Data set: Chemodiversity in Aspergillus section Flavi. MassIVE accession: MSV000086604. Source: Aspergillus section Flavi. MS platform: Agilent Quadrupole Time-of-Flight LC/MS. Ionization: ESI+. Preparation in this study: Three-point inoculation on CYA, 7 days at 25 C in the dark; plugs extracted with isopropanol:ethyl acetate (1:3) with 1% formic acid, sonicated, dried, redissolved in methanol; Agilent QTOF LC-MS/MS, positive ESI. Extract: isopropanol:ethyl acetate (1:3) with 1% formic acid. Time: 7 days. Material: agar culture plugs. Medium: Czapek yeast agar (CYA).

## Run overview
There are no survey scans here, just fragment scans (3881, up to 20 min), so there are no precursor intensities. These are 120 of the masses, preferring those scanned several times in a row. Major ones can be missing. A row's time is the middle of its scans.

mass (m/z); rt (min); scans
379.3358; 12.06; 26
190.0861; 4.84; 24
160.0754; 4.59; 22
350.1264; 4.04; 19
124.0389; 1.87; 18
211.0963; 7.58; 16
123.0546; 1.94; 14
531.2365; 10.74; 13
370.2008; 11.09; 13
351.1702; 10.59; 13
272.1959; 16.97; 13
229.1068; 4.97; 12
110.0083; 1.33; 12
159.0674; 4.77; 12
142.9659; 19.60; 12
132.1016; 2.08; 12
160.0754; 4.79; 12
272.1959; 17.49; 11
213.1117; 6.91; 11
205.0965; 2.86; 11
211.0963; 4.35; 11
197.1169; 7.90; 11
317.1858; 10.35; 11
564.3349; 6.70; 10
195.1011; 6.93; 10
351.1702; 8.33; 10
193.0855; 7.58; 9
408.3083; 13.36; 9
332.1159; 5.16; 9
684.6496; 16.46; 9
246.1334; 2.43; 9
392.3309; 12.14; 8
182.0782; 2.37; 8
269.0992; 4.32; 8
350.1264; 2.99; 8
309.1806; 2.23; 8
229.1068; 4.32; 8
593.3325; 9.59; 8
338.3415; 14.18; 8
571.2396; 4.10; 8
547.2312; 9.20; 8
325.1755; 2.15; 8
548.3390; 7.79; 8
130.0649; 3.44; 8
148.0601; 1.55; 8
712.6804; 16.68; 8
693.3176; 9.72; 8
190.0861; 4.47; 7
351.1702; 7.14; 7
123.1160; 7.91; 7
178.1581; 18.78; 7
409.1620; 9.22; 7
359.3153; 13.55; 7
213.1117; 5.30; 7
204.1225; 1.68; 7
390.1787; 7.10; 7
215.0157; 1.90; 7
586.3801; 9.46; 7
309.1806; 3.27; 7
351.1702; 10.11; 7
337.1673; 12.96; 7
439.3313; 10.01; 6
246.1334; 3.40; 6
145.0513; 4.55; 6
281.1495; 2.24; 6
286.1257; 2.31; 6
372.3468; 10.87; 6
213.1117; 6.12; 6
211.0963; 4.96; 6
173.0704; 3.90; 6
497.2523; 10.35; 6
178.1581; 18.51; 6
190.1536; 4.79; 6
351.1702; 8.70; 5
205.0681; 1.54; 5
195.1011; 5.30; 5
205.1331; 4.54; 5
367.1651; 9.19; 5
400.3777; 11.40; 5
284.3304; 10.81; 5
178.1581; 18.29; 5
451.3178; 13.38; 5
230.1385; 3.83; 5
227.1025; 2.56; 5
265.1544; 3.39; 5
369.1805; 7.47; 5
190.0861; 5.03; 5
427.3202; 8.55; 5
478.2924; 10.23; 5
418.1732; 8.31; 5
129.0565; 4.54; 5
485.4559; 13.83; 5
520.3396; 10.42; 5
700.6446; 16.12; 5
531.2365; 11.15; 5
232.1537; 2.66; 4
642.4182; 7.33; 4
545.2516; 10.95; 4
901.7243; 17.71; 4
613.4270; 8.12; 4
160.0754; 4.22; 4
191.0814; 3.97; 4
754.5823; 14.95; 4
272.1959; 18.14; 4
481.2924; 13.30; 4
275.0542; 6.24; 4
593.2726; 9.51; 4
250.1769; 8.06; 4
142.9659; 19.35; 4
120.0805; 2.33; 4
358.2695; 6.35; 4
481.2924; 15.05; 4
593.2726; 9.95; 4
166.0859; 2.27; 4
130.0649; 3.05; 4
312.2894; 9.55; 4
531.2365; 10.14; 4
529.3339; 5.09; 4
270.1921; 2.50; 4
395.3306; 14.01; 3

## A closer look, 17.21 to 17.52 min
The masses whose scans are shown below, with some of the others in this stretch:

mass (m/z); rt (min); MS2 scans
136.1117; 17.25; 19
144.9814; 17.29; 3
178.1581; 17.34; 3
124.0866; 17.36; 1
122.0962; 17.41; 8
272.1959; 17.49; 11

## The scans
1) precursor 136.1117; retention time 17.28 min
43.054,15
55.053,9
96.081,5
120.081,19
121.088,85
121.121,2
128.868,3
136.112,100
Composition C9H14N+; not identified further. (p = 1.00).
Peaks: 43.054: C3H7+ (C6H7N lost) | 55.053: C4H7+ (C5H7N lost) | 96.081: C6H10N+ (C3H4 lost) | 120.081: C8H10N+ (CH4 lost) | 121.088: C8H11N+• | 136.112: C9H14N+ (precursor)

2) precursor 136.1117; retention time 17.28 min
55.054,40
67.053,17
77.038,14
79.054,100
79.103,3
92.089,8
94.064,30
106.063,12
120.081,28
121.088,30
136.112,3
Composition C9H14N+; not identified further. (p = 1.00). Likely class: Pyridines and derivatives.
Peaks: 55.054: C4H7+ (C5H7N lost) | 77.038: C6H5+ (C3H9N lost) | 79.054: C6H7+ (C3H7N lost) | 94.064: C6H8N+ (C3H6 lost) | 120.081: C8H10N+ (CH4 lost) | 121.088: C8H11N+• | 136.112: C9H14N+ (precursor)

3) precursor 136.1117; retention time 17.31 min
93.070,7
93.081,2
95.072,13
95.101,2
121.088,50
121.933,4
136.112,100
Composition C9H14N+; not identified further. (p = 1.00).
Peaks: 93.070: C7H9+ (C2H5N lost) | 121.088: C8H11N+• | 136.112: C9H14N+ (precursor)

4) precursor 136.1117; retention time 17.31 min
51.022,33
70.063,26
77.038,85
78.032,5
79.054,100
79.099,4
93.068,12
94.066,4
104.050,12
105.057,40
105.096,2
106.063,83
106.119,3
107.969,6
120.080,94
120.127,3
Composition C9H14N+; not identified further. (p = 1.00).
Peaks: 51.022: C4H3+ (C5H11N lost) | 77.038: C6H5+ (C3H9N lost) | 79.054: C6H7+ (C3H7N lost) | 120.080: C8H10N+ (CH4 lost)

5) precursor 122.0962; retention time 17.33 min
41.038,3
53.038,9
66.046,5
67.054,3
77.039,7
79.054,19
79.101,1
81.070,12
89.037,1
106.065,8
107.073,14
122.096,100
Composition C8H12N+; not identified further. (p = 1.00). Likely class: Pyridines and derivatives.
Peaks: 41.038: C3H5+ (C5H7N lost) | 53.038: C4H5+ (C4H7N lost) | 67.054: C5H7+ (C3H5N lost) | 77.039: C6H5+ (C2H7N lost) | 79.054: C6H7+ (C2H5N lost) | 81.070: C6H9+ (C2H3N lost) | 106.065: C7H8N+ (CH4 lost) | 107.073: C7H9N+• | 122.096: C8H12N+ (precursor)

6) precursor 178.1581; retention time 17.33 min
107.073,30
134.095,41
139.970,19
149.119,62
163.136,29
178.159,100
Likely formula C12H19N ([M+H]+, ion C12H20N+). (p = 0.92).
Peaks: 107.073: C7H9N+• | 134.095: C9H12N+ (C3H8 lost) | 149.119: C10H15N+• | 163.136: C11H17N+• | 178.159: C12H20N+ (precursor)
Possible structures for C12H19N [M+H]+ (probability): 5-ethyl-N-methyl-2-propan-2-ylaniline, CCc1ccc(C(C)C)c(NC)c1, p=0.06 | 4-methyl-2,6-dipropylpyridine, CCCc1cc(C)cc(CCC)n1, p=0.04 | none of these, p=0.90

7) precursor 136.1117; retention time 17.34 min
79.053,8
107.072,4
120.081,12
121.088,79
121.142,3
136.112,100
Composition C9H14N+; not identified further. (p = 1.00).
Peaks: 79.053: C6H7+ (C3H7N lost) | 120.081: C8H10N+ (CH4 lost) | 121.088: C8H11N+• | 136.112: C9H14N+ (precursor)

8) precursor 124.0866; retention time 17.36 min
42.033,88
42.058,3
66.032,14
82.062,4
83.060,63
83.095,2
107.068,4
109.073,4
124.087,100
Composition C6H10N3+; not identified further. (p = 0.98).
Peaks: 42.033: C2H4N+ (C4H6N2 lost) | 83.060: C4H7N2+ (C2H3N lost) | 124.087: C6H10N3+ (precursor)

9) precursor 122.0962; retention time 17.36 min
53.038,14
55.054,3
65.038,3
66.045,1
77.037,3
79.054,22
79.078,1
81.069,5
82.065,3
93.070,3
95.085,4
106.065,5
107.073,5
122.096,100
Composition C8H12N+; not identified further. (p = 1.00). Likely class: Pyridines and derivatives.
Peaks: 53.038: C4H5+ (C4H7N lost) | 55.054: C4H7+ (C4H5N lost) | 65.038: C5H5+ (C3H7N lost) | 79.054: C6H7+ (C2H5N lost) | 81.069: C6H9+ (C2H3N lost) | 82.065: C5H8N+ (C3H4 lost) | 93.070: C7H9+ (CH3N lost) | 95.085: C7H11+ (HCN lost) | 106.065: C7H8N+ (CH4 lost) | 107.073: C7H9N+• | 122.096: C8H12N+ (precursor)

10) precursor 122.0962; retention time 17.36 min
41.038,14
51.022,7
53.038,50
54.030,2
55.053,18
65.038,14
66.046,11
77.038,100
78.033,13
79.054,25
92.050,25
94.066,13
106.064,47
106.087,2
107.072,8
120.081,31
Likely formula C8H11N ([M+H]+, ion C8H12N+). (p = 0.99). Likely class: Pyridines and derivatives.
Peaks: 41.038: C3H5+ (C5H7N lost) | 51.022: C4H3+ (C4H9N lost) | 53.038: C4H5+ (C4H7N lost) | 65.038: C5H5+ (C3H7N lost) | 77.038: C6H5+ (C2H7N lost) | 78.033: C5H4N+ (C3H8 lost) | 79.054: C6H7+ (C2H5N lost) | 92.050: C6H6N+ (C2H6 lost) | 94.066: C6H8N+ (C2H4 lost) | 106.064: C7H8N+ (CH4 lost)
Possible structures for C8H11N [M+H]+ (probability): 2,4,6-Trimethylpyridine, Cc1cc(C)nc(C)c1, p=0.28 | 2,3,6-trimethylpyridine, Cc1ccc(C)c(C)n1, p=0.06 | 2,3,5-Trimethylpyridine, Cc1cnc(C)c(C)c1, p=0.04 | none of these, p=0.62

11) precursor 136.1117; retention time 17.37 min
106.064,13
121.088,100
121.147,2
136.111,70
Composition C9H14N+; not identified further. (p = 1.00).
Peaks: 106.064: C7H8N+ (C2H6 lost) | 121.088: C8H11N+• | 136.111: C9H14N+ (precursor)

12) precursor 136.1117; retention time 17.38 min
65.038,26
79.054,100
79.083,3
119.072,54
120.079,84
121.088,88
Composition C9H14N+; not identified further. (p = 1.00).
Peaks: 65.038: C5H5+ (C4H9N lost) | 79.054: C6H7+ (C3H7N lost) | 121.088: C8H11N+•

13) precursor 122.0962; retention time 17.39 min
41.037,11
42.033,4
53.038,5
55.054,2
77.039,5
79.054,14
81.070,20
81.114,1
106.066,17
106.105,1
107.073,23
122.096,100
Composition C8H12N+; not identified further. (p = 1.00). Likely class: Pyridines and derivatives.
Peaks: 42.033: C2H4N+ (C6H8 lost) | 53.038: C4H5+ (C4H7N lost) | 55.054: C4H7+ (C4H5N lost) | 77.039: C6H5+ (C2H7N lost) | 79.054: C6H7+ (C2H5N lost) | 81.070: C6H9+ (C2H3N lost) | 106.066: C7H8N+ (CH4 lost) | 107.073: C7H9N+• | 122.096: C8H12N+ (precursor)

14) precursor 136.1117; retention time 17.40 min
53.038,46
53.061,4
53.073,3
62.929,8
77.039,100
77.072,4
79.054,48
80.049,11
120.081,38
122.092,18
Composition C9H14N+; not identified further. (p = 1.00).
Peaks: 53.038: C4H5+ (C5H9N lost) | 77.039: C6H5+ (C3H9N lost) | 79.054: C6H7+ (C3H7N lost) | 80.049: C5H6N+ (C4H8 lost) | 120.081: C8H10N+ (CH4 lost)

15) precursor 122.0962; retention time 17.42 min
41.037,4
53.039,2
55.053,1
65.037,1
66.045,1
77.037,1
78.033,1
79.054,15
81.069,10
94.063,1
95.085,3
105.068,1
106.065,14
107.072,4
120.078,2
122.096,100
Composition C8H12N+; not identified further. (p = 1.00). Likely class: Pyridines and derivatives.
Peaks: 41.037: C3H5+ (C5H7N lost) | 53.039: C4H5+ (C4H7N lost) | 55.053: C4H7+ (C4H5N lost) | 78.033: C5H4N+ (C3H8 lost) | 79.054: C6H7+ (C2H5N lost) | 81.069: C6H9+ (C2H3N lost) | 95.085: C7H11+ (HCN lost) | 106.065: C7H8N+ (CH4 lost) | 107.072: C7H9N+• | 122.096: C8H12N+ (precursor)

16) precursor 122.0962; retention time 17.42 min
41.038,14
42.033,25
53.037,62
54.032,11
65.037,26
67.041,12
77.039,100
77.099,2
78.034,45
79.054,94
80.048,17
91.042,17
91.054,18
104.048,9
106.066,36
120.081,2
Composition C8H12N+; not identified further. (p = 1.00). Likely class: Pyridines and derivatives.
Peaks: 41.038: C3H5+ (C5H7N lost) | 42.033: C2H4N+ (C6H8 lost) | 65.037: C5H5+ (C3H7N lost) | 77.039: C6H5+ (C2H7N lost) | 78.034: C5H4N+ (C3H8 lost) | 79.054: C6H7+ (C2H5N lost) | 91.054: C7H7+ (CH5N lost) | 106.066: C7H8N+ (CH4 lost)

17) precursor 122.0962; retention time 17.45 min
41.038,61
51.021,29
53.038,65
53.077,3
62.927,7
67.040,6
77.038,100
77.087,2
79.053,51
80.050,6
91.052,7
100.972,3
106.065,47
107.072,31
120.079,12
Composition C8H12N+; not identified further. (p = 1.00). Likely class: Pyridines and derivatives.
Peaks: 41.038: C3H5+ (C5H7N lost) | 53.038: C4H5+ (C4H7N lost) | 77.038: C6H5+ (C2H7N lost) | 79.053: C6H7+ (C2H5N lost) | 80.050: C5H6N+ (C3H6 lost) | 106.065: C7H8N+ (CH4 lost) | 107.072: C7H9N+•

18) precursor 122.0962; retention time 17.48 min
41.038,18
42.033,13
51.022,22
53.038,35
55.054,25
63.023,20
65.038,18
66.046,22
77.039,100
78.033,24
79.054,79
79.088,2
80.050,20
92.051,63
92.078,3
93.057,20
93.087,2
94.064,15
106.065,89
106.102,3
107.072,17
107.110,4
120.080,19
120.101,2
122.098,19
Likely formula C8H11N ([M+H]+, ion C8H12N+). (p = 0.99). Likely class: Pyridines and derivatives.
Peaks: 41.038: C3H5+ (C5H7N lost) | 42.033: C2H4N+ (C6H8 lost) | 51.022: C4H3+ (C4H9N lost) | 53.038: C4H5+ (C4H7N lost) | 55.054: C4H7+ (C4H5N lost) | 63.023: C5H3+ (C3H9N lost) | 65.038: C5H5+ (C3H7N lost) | 77.039: C6H5+ (C2H7N lost) | 78.033: C5H4N+ (C3H8 lost) | 79.054: C6H7+ (C2H5N lost) | 80.050: C5H6N+ (C3H6 lost) | 94.064: C6H8N+ (C2H4 lost) | 106.065: C7H8N+ (CH4 lost) | 107.072: C7H9N+•
Possible structures for C8H11N [M+H]+ (probability): 2,4,6-Trimethylpyridine, Cc1cc(C)nc(C)c1, p=0.28 | 2,3,6-trimethylpyridine, Cc1ccc(C)c(C)n1, p=0.06 | 2,3,5-Trimethylpyridine, Cc1cnc(C)c(C)c1, p=0.04 | none of these, p=0.62

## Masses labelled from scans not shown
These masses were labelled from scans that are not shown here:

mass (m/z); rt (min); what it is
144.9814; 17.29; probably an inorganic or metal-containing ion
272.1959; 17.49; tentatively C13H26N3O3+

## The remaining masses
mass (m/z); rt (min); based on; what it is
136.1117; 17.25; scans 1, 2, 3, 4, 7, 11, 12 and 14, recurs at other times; C9H14N+ (perhaps background, or a peak's tail)
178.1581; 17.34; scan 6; probably C12H19N [M+H]+
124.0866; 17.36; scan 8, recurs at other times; C6H10N3+ (perhaps background, or a peak's tail)
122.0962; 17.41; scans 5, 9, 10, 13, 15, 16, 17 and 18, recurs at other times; probably C8H11N [M+H]+ (perhaps background, or a peak's tail)